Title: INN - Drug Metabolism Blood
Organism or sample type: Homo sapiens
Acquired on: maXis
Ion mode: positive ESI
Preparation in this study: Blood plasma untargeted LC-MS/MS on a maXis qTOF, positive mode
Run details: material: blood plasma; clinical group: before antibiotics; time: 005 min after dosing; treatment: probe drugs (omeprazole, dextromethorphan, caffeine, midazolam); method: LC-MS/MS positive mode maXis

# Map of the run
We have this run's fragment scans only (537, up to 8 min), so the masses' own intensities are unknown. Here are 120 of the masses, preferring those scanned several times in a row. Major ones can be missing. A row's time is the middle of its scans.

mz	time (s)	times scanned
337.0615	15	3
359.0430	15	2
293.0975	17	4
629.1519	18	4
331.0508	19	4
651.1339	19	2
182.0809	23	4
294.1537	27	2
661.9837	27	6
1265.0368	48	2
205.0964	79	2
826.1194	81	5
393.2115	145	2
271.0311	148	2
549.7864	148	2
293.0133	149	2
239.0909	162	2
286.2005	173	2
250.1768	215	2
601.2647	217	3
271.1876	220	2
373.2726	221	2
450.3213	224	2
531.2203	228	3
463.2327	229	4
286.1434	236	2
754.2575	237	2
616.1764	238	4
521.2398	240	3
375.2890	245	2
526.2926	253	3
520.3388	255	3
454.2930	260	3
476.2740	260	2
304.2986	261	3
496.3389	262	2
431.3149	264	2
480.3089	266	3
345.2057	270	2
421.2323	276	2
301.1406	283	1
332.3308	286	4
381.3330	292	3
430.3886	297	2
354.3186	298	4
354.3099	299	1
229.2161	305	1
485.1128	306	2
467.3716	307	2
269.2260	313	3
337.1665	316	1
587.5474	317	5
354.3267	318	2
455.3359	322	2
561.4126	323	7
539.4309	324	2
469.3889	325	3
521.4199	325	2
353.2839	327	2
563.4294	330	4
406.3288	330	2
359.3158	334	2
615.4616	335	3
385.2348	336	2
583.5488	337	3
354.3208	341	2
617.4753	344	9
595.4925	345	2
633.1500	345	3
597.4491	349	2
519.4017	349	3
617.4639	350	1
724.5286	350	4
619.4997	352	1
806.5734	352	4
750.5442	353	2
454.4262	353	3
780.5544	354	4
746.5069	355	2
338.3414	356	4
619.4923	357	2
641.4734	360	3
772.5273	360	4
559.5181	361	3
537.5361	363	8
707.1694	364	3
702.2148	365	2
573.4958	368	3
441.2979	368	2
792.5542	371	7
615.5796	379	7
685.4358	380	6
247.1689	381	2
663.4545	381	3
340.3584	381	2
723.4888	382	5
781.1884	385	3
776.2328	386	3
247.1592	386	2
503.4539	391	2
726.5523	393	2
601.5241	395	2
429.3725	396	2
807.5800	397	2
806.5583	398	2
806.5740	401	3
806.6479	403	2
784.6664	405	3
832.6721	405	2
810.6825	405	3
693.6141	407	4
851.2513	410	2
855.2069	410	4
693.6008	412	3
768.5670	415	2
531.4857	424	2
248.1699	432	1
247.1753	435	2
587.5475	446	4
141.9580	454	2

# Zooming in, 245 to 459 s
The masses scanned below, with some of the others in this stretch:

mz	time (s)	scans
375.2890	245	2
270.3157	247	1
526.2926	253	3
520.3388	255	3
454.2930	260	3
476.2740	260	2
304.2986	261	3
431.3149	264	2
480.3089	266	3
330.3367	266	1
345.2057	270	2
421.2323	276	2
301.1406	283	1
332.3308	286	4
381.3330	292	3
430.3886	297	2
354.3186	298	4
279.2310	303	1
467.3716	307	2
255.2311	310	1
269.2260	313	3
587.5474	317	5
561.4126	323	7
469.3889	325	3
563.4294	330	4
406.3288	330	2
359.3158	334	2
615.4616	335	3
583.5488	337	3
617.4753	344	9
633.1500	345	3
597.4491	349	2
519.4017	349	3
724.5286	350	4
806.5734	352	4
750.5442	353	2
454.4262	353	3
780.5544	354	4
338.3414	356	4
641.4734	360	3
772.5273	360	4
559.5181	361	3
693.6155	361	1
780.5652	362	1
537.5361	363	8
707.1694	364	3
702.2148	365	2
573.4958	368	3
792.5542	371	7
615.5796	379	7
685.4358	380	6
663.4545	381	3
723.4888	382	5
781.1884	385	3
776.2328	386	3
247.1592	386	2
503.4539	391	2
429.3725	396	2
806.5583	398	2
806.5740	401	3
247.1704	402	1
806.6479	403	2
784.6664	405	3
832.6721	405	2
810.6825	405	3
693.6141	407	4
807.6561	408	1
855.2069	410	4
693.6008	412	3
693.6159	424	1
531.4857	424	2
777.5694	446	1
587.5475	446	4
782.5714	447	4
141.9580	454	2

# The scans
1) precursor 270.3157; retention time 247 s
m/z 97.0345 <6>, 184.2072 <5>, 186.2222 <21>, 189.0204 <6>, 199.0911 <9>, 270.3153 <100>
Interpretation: The ion is C18H40N+. Estimated probability 0.97. Class: Organonitrogen compounds.
Peaks: 184.2072 = C12H26N+ (loss of C6H14) | 186.2222 = C12H28N+ (loss of C6H12) | 270.3153 = C18H40N+ precursor

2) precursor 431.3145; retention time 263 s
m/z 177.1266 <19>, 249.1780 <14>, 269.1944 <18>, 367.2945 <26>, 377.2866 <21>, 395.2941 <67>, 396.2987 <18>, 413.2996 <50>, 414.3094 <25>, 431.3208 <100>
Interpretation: Tentative composition C27H43O4+.

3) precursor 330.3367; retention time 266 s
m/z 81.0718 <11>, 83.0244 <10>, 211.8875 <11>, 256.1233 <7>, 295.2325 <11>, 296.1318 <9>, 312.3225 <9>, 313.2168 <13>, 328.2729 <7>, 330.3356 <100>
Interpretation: Tentative composition C20H44NO2+. A better scan would help confirm this.

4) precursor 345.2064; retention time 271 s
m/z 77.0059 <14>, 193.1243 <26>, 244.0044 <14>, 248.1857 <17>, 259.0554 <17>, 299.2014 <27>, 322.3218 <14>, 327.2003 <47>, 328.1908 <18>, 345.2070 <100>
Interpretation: Ion C21H29O4+, likely [M+H]+ of C21H28O4; structure open.

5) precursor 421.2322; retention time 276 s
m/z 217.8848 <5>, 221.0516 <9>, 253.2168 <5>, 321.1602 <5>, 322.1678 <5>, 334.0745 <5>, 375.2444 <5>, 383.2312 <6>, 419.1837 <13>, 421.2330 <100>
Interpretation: Tentative composition C18H39NaO7P+.

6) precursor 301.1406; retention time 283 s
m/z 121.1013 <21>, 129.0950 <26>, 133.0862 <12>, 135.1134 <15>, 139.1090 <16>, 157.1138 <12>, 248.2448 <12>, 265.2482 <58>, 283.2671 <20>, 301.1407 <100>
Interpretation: Tentative composition C16H22NaO4+. A better scan would help confirm this.

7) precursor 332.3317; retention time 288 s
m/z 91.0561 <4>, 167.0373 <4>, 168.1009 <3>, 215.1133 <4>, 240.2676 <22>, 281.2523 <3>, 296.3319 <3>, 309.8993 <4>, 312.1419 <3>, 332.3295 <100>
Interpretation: Benzyl-dimethyl-tetradecylammonium, CCCCCCCCCCCCCC[N+](C)(C)Cc1ccccc1 or a close isomer (C23H42N, [M]+).

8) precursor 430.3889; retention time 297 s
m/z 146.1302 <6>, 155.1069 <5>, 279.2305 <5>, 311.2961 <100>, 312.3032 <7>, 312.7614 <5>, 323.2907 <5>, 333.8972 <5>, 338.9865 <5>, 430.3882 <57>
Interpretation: Tentative composition C25H52NO4+. Estimated probability 0.55.
Peaks: 155.1069 = C9H15O2+ | 311.2961 = C20H39O2+ | 430.3882 = C25H52NO4+ precursor

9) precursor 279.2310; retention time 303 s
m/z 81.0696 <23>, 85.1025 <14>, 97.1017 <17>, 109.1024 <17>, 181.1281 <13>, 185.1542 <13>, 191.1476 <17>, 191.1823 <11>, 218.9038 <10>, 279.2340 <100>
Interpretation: Tentative composition C18H31O2+.

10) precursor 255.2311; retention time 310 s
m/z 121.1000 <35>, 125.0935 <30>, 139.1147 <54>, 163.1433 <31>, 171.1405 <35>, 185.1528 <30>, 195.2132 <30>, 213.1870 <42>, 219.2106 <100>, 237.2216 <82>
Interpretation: The ion is C16H31O2+. Estimated probability 0.99.
Peaks: 121.1000 = C9H13+ | 185.1528 = C11H21O2+ (loss of C5H10) | 213.1870 = C13H25O2+ (loss of C3H6) | 219.2106 = C16H27+ (loss of 2 H2O) | 237.2216 = C16H29O+ (loss of H2O)

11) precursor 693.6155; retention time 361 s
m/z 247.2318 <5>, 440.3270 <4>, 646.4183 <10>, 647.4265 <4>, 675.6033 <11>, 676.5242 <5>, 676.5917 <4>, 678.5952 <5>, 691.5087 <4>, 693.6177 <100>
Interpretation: Losses from the precursor: NH3 to 676.5917, H2O to 675.6033. Formula: undetermined. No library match.

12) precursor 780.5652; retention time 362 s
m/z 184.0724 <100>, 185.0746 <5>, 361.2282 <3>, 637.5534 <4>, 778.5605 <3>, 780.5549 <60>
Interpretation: Tentative composition C43H84KNO6P+. Another ion of the same compound would help confirm this. Estimated probability 0.73.

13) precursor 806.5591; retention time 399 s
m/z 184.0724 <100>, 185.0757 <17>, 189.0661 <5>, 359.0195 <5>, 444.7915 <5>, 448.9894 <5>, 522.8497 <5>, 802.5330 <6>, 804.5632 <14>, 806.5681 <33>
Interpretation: Tentatively the lipid PC 38:7 (C46H78NO8P, [M+H]+). The selected precursor is its M+2 isotope peak. Estimated probability 0.66.

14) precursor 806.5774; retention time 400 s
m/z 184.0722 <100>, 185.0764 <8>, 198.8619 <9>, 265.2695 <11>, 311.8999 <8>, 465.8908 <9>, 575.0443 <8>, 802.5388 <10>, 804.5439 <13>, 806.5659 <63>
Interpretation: Tentatively the lipid PC 38:6 (C46H80NO8P, [M+H]+). A better scan would help confirm this. Estimated probability 0.69.
Peaks: 184.0722 = C5H15NO4P+ | 806.5659 = C46H81NO8P+ precursor

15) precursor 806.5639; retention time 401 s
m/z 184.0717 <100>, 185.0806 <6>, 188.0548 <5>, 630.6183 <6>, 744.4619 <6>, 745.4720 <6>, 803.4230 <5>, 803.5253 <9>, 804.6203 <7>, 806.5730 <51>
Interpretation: Tentative composition C46H81NO8P+. Estimated probability 0.58.
Peaks: 184.0717 = C5H15NO4P+ | 185.0806 = C9H13O4+ | 188.0548 = C7H10NO5+ | 806.5730 = C46H81NO8P+ precursor

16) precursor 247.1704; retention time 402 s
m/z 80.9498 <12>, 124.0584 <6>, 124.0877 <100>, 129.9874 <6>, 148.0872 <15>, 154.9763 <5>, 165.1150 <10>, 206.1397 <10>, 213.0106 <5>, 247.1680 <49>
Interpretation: Tentative composition C16H23O2+. Estimated probability 0.54.

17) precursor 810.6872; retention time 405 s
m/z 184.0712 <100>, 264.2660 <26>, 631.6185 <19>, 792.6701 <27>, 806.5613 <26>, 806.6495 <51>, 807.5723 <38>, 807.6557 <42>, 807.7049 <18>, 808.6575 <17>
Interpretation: Losses from the precursor: H2O to 792.6701. Formula: undetermined. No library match.

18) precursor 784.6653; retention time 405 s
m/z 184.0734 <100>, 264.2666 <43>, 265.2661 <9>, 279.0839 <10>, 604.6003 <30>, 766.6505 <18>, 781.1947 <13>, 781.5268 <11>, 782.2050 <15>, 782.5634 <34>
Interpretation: hexosylceramide; HexCer 18:1;O2/22:0; C46H89NO8; [M+H]+.
Peaks: 264.2666 = C18H34N+ | 604.6003 = C40H78NO2+ | 766.6505 = C46H88NO7+ (loss of H2O)

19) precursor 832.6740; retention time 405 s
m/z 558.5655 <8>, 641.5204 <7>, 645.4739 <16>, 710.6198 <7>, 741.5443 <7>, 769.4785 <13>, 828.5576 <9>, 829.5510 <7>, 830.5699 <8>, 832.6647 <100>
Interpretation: Tentative composition C48H91NNaO8+. Another ion of the same compound would help confirm this.

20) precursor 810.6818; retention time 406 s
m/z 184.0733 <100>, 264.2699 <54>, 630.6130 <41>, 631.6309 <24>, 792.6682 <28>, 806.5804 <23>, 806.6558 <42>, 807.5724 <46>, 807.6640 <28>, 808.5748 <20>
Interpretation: [M+H]+ of HexCer 18:1;O2/24:1, C48H91NO8 (rule-based lipid annotation).
Peaks: 264.2699 = C18H34N+ | 630.6130 = C42H80NO2+ | 792.6682 = C48H90NO7+ (loss of H2O)

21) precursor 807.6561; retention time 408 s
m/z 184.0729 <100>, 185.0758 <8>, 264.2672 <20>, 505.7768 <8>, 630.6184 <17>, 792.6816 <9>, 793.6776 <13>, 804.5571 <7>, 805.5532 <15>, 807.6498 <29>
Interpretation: Tentatively the lipid PC 36:0 (C44H88NO8P, [M+NH4]+). Estimated probability 0.68.
Peaks: 184.0729 = C5H15NO4P+ | 264.2672 = C18H34N+ | 630.6184 = C42H80NO2+ | 807.6498 = C44H92N2O8P+ precursor

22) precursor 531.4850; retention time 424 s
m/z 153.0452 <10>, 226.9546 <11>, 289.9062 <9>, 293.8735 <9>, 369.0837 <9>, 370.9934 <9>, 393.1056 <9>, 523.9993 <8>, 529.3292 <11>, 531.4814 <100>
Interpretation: The ion is C32H64N2NaO2+. Another ion of the same compound would help confirm this.

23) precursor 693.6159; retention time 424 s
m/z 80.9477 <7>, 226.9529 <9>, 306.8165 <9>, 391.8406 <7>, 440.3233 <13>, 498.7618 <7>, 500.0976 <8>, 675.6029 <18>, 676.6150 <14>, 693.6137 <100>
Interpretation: Losses from the precursor: H2O to 675.6029. Candidate ion formulas, none certain: C42H81N2O5+ 0.08. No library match.

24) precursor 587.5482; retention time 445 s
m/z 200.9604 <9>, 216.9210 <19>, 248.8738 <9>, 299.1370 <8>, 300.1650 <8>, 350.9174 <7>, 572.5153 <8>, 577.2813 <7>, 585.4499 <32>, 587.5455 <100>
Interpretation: The ion is C36H72N2NaO2+. Another ion of the same compound would help confirm this.

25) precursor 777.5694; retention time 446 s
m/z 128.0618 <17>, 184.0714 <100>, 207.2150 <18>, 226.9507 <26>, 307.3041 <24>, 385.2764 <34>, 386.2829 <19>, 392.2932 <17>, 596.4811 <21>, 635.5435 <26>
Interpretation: Tentative composition C45H79NO7P+. The selected precursor is its M+1 isotope peak.

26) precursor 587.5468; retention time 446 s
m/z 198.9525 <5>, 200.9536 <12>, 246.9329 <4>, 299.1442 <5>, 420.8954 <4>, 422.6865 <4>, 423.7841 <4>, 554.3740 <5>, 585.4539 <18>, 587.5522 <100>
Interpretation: Tentative composition C36H72N2NaO2+. Another ion of the same compound would help confirm this.

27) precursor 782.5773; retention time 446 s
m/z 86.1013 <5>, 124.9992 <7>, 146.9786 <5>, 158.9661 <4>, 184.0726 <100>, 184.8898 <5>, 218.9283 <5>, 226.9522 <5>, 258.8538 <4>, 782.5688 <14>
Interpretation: Tentatively the lipid PC 36:4 (C44H80NO8P, [M+H]+). Estimated probability 0.61.
Peaks: 124.9992 = C2H6O4P+ | 184.0726 = C5H15NO4P+ | 782.5688 = C44H81NO8P+ precursor

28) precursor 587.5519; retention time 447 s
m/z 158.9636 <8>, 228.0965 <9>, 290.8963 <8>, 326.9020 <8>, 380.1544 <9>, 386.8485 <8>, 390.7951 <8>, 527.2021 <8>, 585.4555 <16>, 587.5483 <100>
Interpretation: Tentative composition C36H72N2NaO2+. Another ion of the same compound would help confirm this.

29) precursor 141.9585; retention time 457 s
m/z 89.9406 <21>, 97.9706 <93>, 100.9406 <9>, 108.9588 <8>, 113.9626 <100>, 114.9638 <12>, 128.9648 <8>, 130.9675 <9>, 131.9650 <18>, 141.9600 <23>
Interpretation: Likely inorganic or metal-containing ion. Estimated probability 0.80.

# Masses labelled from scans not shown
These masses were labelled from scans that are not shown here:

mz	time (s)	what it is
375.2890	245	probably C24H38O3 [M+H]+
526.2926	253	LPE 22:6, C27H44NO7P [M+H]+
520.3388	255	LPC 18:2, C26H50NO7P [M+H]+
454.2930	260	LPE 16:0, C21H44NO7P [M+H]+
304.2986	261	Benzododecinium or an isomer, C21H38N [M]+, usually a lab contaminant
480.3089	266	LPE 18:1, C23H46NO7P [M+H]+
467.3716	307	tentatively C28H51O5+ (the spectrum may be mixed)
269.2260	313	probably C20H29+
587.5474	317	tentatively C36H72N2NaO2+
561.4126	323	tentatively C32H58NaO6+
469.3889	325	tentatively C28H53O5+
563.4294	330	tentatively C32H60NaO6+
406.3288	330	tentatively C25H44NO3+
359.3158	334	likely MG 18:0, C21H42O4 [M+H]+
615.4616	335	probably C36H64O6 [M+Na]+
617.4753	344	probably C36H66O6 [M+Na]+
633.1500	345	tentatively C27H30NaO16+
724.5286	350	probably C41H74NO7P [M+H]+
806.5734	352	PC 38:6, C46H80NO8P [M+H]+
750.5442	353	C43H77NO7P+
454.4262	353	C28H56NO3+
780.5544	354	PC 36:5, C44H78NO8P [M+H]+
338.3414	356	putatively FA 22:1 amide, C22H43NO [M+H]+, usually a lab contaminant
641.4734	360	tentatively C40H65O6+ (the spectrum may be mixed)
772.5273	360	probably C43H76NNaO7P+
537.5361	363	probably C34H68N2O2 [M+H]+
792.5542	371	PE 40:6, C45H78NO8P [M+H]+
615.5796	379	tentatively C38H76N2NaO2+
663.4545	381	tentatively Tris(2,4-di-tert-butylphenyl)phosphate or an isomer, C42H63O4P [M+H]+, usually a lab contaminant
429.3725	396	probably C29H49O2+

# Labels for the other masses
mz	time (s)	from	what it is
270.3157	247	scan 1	C18H40N+
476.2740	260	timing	probably [M+Na]+ of the molecule that gives 454.2930 (LPE 16:0)
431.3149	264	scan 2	tentatively C27H43O4+
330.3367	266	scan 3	tentatively C20H44NO2+
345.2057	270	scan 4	probably C21H28O4 [M+H]+
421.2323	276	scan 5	tentatively C18H39NaO7P+
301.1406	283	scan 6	tentatively C16H22NaO4+
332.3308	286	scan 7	likely Benzyl-dimethyl-tetradecylammonium or an isomer, C23H42N [M]+, usually a lab contaminant
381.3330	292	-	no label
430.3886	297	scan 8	tentatively C25H52NO4+
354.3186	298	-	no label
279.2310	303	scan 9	tentatively C18H31O2+
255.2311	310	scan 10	C16H31O2+
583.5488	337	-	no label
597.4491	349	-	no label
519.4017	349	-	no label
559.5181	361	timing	probably [M+Na]+ of the molecule that gives 537.5361 (C34H68N2O2)
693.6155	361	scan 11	no label
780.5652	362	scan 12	tentatively C43H84KNO6P+
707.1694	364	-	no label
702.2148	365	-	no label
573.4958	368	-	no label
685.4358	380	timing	probably [M+Na]+ of the molecule that gives 663.4545 (tentatively Tris(2,4-di-tert-butylphenyl)phosphate or an isomer), usually a lab contaminant
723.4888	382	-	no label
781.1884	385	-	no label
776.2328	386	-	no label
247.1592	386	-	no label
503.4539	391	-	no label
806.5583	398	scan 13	perhaps an isotope peak of C46H79NO8P+
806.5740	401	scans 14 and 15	tentatively PC 38:6, C46H80NO8P [M+H]+
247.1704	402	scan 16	tentatively C16H23O2+
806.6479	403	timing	probably [M+Na]+ of the molecule that gives 784.6664 (HexCer 18:1;O2/22:0)
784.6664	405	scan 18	HexCer 18:1;O2/22:0, C46H89NO8 [M+H]+
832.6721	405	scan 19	tentatively C48H91NNaO8+
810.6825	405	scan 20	HexCer 18:1;O2/24:1, C48H91NO8 [M+H]+
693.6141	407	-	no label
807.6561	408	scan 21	tentatively PC 36:0, C44H88NO8P [M+NH4]+
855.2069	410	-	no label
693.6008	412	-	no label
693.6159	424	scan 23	no label
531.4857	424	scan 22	probably C32H64N2NaO2+
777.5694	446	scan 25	perhaps an isotope peak of C45H79NO7P+
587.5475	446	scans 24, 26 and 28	probably C36H72N2NaO2+
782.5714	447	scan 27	tentatively PC 36:4, C44H80NO8P [M+H]+
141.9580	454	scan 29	probably an inorganic or metal-containing ion

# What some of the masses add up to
- At 260 s, 2 masses probably come from one molecule, LPE 16:0 (C21H44NO7P): 454.2930 [M+H]+ and 476.2740 [M+Na]+.
- At 363 s, 2 masses probably come from one molecule, C34H68N2O2: 537.5361 [M+H]+ and 559.5181 [M+Na]+.
- At 381 s, 2 masses probably come from one molecule, tentatively Tris(2,4-di-tert-butylphenyl)phosphate or an isomer (C42H63O4P), usually a lab contaminant: 663.4545 [M+H]+ and 685.4358 [M+Na]+.
- At 405 s, 2 masses probably come from one molecule, HexCer 18:1;O2/22:0 (C46H89NO8): 784.6664 [M+H]+ and 806.6479 [M+Na]+.